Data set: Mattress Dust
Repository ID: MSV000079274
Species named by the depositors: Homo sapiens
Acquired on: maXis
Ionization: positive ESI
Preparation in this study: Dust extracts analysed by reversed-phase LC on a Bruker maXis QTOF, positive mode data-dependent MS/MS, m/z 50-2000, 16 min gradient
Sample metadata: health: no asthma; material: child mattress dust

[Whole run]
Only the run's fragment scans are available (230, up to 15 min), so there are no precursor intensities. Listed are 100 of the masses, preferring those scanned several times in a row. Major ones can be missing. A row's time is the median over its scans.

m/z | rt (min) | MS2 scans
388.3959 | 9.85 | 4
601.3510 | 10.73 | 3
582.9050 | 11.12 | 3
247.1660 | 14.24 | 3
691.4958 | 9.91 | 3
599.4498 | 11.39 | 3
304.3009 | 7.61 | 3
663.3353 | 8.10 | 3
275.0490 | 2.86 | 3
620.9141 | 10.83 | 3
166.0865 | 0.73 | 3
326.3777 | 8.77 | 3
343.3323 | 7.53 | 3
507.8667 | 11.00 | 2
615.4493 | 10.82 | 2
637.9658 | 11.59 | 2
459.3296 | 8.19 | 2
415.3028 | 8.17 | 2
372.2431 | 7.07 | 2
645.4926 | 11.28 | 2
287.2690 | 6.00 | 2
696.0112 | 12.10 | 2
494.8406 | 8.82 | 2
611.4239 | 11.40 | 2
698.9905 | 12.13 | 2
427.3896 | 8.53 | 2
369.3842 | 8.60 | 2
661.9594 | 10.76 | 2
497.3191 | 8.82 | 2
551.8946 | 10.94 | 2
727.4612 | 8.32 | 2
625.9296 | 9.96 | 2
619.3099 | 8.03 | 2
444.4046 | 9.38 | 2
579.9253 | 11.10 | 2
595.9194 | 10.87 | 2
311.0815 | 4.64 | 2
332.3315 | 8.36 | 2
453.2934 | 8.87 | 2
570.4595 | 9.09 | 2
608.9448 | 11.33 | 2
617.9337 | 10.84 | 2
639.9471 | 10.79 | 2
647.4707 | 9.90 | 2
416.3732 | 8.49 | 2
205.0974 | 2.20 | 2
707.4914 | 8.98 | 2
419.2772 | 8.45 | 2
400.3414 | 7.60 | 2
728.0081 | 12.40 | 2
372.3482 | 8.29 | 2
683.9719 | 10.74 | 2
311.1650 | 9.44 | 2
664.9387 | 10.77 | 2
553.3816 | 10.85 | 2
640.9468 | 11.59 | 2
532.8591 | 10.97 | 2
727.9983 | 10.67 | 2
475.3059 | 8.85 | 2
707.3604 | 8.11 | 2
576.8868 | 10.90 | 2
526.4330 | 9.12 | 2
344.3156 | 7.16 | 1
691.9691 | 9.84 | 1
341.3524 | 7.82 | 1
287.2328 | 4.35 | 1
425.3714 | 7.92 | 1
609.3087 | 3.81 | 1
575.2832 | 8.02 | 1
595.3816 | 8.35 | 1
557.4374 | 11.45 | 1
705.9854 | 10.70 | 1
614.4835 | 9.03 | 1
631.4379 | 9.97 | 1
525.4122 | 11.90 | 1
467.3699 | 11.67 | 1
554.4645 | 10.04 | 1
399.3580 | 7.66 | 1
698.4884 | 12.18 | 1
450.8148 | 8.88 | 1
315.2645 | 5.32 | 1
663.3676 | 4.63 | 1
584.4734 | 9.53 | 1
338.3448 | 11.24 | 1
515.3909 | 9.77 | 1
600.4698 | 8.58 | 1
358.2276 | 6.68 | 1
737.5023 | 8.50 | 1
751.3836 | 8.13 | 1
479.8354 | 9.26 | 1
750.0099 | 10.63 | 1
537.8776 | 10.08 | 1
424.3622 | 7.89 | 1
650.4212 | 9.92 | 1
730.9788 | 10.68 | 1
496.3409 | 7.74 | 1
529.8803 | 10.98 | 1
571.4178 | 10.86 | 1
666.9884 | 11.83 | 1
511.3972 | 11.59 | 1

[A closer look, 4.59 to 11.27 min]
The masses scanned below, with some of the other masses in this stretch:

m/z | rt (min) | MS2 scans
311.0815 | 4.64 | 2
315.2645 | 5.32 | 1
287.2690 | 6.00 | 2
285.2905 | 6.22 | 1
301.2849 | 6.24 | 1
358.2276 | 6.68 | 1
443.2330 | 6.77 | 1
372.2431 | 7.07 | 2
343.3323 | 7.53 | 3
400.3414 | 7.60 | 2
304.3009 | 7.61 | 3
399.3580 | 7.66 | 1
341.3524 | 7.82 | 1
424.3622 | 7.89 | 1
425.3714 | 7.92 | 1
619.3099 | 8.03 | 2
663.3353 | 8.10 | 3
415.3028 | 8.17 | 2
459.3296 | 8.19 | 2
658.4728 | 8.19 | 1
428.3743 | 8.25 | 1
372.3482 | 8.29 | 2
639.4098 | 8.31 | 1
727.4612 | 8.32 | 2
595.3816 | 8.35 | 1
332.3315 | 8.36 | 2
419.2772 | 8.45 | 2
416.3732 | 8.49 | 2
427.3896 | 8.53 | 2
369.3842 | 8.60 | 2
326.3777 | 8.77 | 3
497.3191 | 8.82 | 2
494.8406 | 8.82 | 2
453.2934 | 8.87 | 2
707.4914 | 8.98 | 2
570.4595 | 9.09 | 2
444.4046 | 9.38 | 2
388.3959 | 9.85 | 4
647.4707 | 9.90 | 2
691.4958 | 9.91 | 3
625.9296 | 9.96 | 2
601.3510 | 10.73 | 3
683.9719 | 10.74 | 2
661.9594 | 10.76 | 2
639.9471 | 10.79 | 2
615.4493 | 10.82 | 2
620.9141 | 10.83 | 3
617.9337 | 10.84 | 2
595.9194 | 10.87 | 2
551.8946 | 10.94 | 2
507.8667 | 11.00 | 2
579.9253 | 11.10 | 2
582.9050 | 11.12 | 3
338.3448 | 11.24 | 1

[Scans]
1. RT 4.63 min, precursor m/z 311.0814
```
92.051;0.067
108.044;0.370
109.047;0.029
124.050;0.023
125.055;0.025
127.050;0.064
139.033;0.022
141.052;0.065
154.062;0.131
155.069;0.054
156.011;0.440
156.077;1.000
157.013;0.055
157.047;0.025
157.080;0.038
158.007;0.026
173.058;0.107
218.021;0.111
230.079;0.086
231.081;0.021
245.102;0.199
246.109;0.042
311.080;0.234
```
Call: Likely Sulfadimethoxine, COc1cc(NS(=O)(=O)c2ccc(N)cc2)nc(OC)n1 (C12H14N4O4S, [M+H]+).
Chance of each structure for C12H14N4O4S [M+H]+: Sulfadimethoxine, COc1cc(NS(=O)(=O)c2ccc(N)cc2)nc(OC)n1, p=0.79; sulphamoprine, COc1cc(OC)nc(NS(=O)(=O)c2ccc(N)cc2)n1, p=0.09; Sulfadoxine, COc1ncnc(NS(=O)(=O)c2ccc(N)cc2)c1OC, p=0.05; not listed, p=0.07
Fragment ions: 92.051 C6H6N+; 108.044 C6H6NO+; 127.050 C5H7N2O2+ (loss of C7H8N2O2S); 155.069 C8H11O3+ (loss of C4H4N4OS); 156.011 C6H6NO2S+ (loss of C6H9N3O2); 156.077 C6H10N3O2+ (loss of C6H5NO2S); 245.102 C12H13N4O2+ (loss of H2O2S); 311.080 C12H15N4O4S+ (precursor)

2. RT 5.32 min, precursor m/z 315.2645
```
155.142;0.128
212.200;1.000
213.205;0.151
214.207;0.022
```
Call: Tentatively 2-[3-(decanoylamino)propyl-dimethylazaniumyl]acetate, CCCCCCCCCC(=O)NCCC[N+](C)(C)CC(=O)[O-] (C17H34N2O3, [M+H]+).
Chance of each structure for C17H34N2O3 [M+H]+: 2-[3-(decanoylamino)propyl-dimethylazaniumyl]acetate, CCCCCCCCCC(=O)NCCC[N+](C)(C)CC(=O)[O-], p=0.54; not listed, p=0.46
Fragment ions: 155.142 C10H19O+ (loss of C7H16N2O2); 212.200 C13H26NO+ (loss of C4H9NO2)

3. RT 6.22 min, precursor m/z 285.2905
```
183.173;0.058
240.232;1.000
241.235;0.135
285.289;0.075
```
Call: [M+H]+ of C17H36N2O; probably N-[3-(Dimethylamino)propyl]dodecanamide, CCCCCCCCCCCC(=O)NCCCN(C)C or a near isomer. Likely class: Fatty Acyls.
Fragment ions: 183.173 C12H23O+ (loss of C5H14N2); 240.232 C15H30NO+ (loss of C2H7N); 285.289 C17H37N2O+ (precursor)

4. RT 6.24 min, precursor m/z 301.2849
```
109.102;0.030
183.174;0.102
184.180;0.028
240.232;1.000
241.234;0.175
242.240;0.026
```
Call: [M+H]+ of C17H36N2O2; probably lauramidopropyl dimethylamine oxide, CCCCCCCCCCCC(=O)NCCC[N+](C)(C)[O-] or a near isomer.
Fragment ions: 183.174 C12H23O+ (loss of C5H14N2O); 240.232 C15H30NO+ (loss of C2H7NO)

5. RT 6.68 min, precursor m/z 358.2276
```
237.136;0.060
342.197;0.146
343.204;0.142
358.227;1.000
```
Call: Tentatively CNc1ccc(C(=C2C=CC(=[N+](C)C)C=C2)c2ccc(N(C)C)cc2)cc1 (C24H28N3, [M]+).
Chance of each structure for C24H28N3 [M]+: CNc1ccc(C(=C2C=CC(=[N+](C)C)C=C2)c2ccc(N(C)C)cc2)cc1, p=0.60; not listed, p=0.40
Fragment ions: 237.136 C16H17N2+ (loss of C8H11N); 342.197 C23H24N3+ (loss of CH4); 358.227 C24H28N3+ (precursor)

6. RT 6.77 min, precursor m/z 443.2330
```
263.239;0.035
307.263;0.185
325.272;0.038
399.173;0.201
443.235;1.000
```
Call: Composition C28H31N2O3+; not identified further. This scan alone may not settle the call.

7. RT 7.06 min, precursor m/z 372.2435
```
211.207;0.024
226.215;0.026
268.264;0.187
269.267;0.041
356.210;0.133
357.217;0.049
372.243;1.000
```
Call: Composition C25H30N3+; not identified further. This scan alone may not settle the call.

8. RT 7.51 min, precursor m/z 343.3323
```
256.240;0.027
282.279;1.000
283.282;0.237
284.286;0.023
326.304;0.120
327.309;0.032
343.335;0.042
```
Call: Ion C20H43N2O2+, likely [M+H]+ of C20H42N2O2; structure open.
Fragment ions: 282.279 C18H36NO+ (loss of C2H7NO); 326.304 C20H40NO2+ (loss of NH3); 343.335 C20H43N2O2+ (precursor)

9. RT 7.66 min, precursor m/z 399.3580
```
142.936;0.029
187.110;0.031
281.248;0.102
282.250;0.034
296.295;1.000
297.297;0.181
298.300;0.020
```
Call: [M+H]+ of C23H46N2O3; probably pendecamaine, CCCCCCCCCCCCCCCC(=O)NCCC[N+](C)(C)CC(=O)[O-] or a near isomer.
Fragment ions: 281.248 C18H33O2+ (loss of C5H14N2O); 296.295 C19H38NO+ (loss of C4H9NO2)

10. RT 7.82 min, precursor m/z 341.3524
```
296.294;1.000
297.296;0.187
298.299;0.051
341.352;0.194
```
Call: [M+H]+ of C21H44N2O; probably N-[3-(dimethylamino)propyl]hexadecanamide, CCCCCCCCCCCCCCCC(=O)NCCCN(C)C or a near isomer.
Fragment ions: 296.294 C19H38NO+ (loss of C2H7N); 341.352 C21H45N2O+ (precursor)

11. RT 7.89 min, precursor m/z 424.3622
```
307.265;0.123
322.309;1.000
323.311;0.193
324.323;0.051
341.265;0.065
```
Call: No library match. Ranked ion formulas (unconfirmed): C29H46NO+, score 0.14.

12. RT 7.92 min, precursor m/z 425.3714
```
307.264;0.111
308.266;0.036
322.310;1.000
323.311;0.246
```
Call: Tentatively CCCCCCCCC=CCCCCCCCC(=O)NCCC[N+](C)(C)CC(=O)[O-] or a related isomer (C25H48N2O3, [M+H]+).
Fragment ions: 307.264 C20H35O2+ (loss of C5H14N2O); 322.310 C21H40NO+ (loss of C4H9NO2)

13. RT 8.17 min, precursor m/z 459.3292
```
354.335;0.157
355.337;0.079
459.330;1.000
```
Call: Tentative composition C25H47O7+. Another ion of the same compound would help confirm this.

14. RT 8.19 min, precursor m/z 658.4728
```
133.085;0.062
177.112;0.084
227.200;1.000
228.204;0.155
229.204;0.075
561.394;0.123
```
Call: [M+NH4]+ of C32H64O12; probably CCCCCCCCCCCC(=O)OCCOCCOCCOCCOCCOCCOCCOCCOCCOCCO or a near isomer. Likely class: Fatty Acyls.
Fragment ions: 133.085 C6H13O3+; 177.112 C8H17O4+; 227.200 C14H27O2+; 561.394 C30H57O9+

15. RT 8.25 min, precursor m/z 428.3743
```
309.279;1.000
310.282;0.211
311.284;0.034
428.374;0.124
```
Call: Tentatively CCCCCCCCC=CCCCCCCCC(=O)OCC[N+](C)(CCO)CCO or a related isomer (C25H50NO4, [M]+).
Fragment ions: 309.279 C20H37O2+ (loss of C5H13NO2); 428.374 C25H50NO4+ (precursor)

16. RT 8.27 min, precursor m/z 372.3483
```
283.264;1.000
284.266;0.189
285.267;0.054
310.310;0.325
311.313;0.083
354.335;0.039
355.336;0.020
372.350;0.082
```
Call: Ion C22H46NO3+, likely [M+H]+ of C22H45NO3; structure open.
Chance of each structure for C22H46NO3 [M]+: 2-hexadecanoyloxyethyl-(2-hydroxyethyl)-dimethylazanium, CCCCCCCCCCCCCCCC(=O)OCC[N+](C)(C)CCO, p=0.11; not listed, p=0.89
Fragment ions: 283.264 C18H35O2+ (loss of C4H11NO); 310.310 C20H40NO+ (loss of C2H6O2); 372.350 C22H46NO3+ (precursor)

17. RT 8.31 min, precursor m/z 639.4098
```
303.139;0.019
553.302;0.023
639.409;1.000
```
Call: Tentatively Nonoxynol-9, CCCCCCCCCc1ccc(OCCOCCOCCOCCOCCOCCOCCOCCOCCO)cc1 (C33H60O10, [M+Na]+). This scan alone may not settle the call.
Chance of each structure for C33H60O10 [M+Na]+: Nonoxynol-9, CCCCCCCCCc1ccc(OCCOCCOCCOCCOCCOCCOCCOCCOCCO)cc1, p=0.61; not listed, p=0.39
Fragment ions: 553.302 C27H46NaO10+ (loss of C6H14); 639.409 C33H60NaO10+ (precursor)

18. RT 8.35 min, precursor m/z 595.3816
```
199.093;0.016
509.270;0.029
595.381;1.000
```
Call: Tentative composition C33H55O9+. This scan alone may not settle the call.
Fragment ions: 509.270 C27H41O9+ (loss of C6H14); 595.381 C33H55O9+ (precursor)

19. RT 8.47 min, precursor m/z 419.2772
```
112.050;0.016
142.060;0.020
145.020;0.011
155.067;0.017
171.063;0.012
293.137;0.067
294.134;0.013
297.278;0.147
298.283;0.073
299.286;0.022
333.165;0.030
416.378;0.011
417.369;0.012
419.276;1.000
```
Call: Tentative composition C23H40NaO5+. Another ion of the same compound would help confirm this.
Fragment ions: 155.067 C6H12NaO3+; 293.137 C14H22NaO5+ (loss of C9H18); 297.278 C19H37O2+ (loss of C4H3NaO3); 333.165 C17H26NaO5+ (loss of C6H14); 419.276 C23H40NaO5+ (precursor)

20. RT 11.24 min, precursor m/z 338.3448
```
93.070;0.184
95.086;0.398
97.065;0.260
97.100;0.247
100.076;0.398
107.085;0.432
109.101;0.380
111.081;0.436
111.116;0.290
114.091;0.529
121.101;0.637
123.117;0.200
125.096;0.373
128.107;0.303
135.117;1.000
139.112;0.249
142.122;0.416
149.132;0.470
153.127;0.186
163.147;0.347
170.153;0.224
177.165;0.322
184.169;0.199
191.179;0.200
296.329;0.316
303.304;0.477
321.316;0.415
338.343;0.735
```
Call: Tentatively the lipid FA 22:1 amide (C22H43NO, [M+H]+).
Fragment ions: 93.070 C7H9+; 95.086 C7H11+; 97.065 C6H9O+; 97.100 C7H13+; 100.076 C5H10NO+; 107.085 C8H11+; 109.101 C8H13+; 111.081 C7H11O+; 111.116 C8H15+; 114.091 C6H12NO+; 121.101 C9H13+; 123.117 C9H15+; 125.096 C8H13O+; 128.107 C7H14NO+; 135.117 C10H15+; 139.112 C9H15O+ (loss of C13H29N); 142.122 C8H16NO+ (loss of C14H28); 149.132 C11H17+; 153.127 C10H17O+ (loss of C12H27N); 163.147 C12H19+; 170.153 C10H20NO+ (loss of C12H24); 177.165 C13H21+; 184.169 C11H22NO+ (loss of C11H22); 296.329 C20H42N+ (loss of C2H2O); 303.304 C22H39+ (loss of H2O + NH3); 321.316 C22H41O+ (loss of NH3); 338.343 C22H44NO+ (precursor)

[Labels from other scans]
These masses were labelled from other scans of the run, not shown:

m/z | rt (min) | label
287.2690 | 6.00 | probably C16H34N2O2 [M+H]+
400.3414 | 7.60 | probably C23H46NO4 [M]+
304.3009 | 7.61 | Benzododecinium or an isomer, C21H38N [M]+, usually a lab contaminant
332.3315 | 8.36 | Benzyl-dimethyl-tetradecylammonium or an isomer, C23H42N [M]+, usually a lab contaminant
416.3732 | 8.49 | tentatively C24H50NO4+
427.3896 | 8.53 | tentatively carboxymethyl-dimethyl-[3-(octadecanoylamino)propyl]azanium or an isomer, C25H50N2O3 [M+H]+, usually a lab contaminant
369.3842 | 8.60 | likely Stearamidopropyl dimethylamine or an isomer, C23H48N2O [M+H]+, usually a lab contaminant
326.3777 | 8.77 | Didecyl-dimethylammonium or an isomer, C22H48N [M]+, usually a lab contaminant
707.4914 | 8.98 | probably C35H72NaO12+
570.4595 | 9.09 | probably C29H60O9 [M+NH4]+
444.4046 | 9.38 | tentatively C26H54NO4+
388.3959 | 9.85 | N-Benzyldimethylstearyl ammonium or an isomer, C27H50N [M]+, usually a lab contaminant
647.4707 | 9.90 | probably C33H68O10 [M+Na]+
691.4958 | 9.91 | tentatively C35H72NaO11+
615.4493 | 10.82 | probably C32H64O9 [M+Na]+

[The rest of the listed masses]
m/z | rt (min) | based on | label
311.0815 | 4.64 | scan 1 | likely Sulfadimethoxine, C12H14N4O4S [M+H]+, often an added standard
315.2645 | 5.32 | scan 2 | tentatively 2-[3-(decanoylamino)propyl-dimethylazaniumyl]acetate, C17H34N2O3 [M+H]+, usually a lab contaminant
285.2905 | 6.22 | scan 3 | likely N-[3-(Dimethylamino)propyl]dodecanamide or an isomer, C17H36N2O [M+H]+, usually a lab contaminant
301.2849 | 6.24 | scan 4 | likely lauramidopropyl dimethylamine oxide or an isomer, C17H36N2O2 [M+H]+, usually a lab contaminant
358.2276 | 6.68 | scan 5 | tentatively CNc1ccc(C(=C2C=CC(=[N+](C)C)C=C2)c2ccc(N(C)C)cc2)cc1, C24H28N3 [M]+, usually a lab contaminant
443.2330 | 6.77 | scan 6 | probably C28H31N2O3+
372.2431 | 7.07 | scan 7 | probably C25H30N3+
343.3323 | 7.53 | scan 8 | probably C20H42N2O2 [M+H]+
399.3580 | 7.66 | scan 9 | likely pendecamaine or an isomer, C23H46N2O3 [M+H]+, usually a lab contaminant
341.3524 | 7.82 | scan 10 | likely N-[3-(dimethylamino)propyl]hexadecanamide or an isomer, C21H44N2O [M+H]+, usually a lab contaminant
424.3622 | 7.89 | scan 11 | unassigned
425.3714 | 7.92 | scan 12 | tentatively CCCCCCCCC=CCCCCCCCC(=O)NCCC[N+](C)(C)CC(=O)[O-] or an isomer, C25H48N2O3 [M+H]+, usually a lab contaminant
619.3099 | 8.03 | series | probably a PEG-type polymer or detergent, one of a series with steps of C2H4O
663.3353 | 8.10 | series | probably a PEG-type polymer or detergent, one of a series with steps of C2H4O
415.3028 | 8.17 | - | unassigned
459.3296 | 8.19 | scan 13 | tentatively C25H47O7+
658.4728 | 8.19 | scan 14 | likely CCCCCCCCCCCC(=O)OCCOCCOCCOCCOCCOCCOCCOCCOCCOCCO or an isomer, C32H64O12 [M+NH4]+, usually a lab contaminant
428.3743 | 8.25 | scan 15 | tentatively CCCCCCCCC=CCCCCCCCC(=O)OCC[N+](C)(CCO)CCO or an isomer, C25H50NO4 [M]+, usually a lab contaminant
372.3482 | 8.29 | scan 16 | probably C22H45NO3 [M+H]+
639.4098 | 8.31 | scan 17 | tentatively Nonoxynol-9, C33H60O10 [M+Na]+, usually a lab contaminant
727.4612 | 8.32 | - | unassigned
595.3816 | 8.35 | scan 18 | tentatively C33H55O9+
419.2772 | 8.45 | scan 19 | tentatively C23H40NaO5+
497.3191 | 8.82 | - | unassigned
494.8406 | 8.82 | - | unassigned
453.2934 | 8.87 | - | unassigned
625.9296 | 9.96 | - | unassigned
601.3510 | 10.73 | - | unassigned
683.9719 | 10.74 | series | probably a PEG-type polymer or detergent, one of a series with steps of C2H4O
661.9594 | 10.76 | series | probably a PEG-type polymer or detergent, one of a series with steps of C2H4O
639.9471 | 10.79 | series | probably a PEG-type polymer or detergent, one of a series with steps of C2H4O
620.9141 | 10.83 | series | probably a PEG-type polymer or detergent, one of a series with steps of C2H4O
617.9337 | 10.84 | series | probably a PEG-type polymer or detergent, one of a series with steps of C2H4O
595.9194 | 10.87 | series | probably a PEG-type polymer or detergent, one of a series with steps of C2H4O
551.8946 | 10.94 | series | probably a PEG-type polymer or detergent, one of a series with steps of C2H4O
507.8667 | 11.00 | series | probably a PEG-type polymer or detergent, one of a series with steps of C2H4O
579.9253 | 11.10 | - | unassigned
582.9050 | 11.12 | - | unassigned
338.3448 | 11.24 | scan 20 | tentatively FA 22:1 amide, C22H43NO [M+H]+, usually a lab contaminant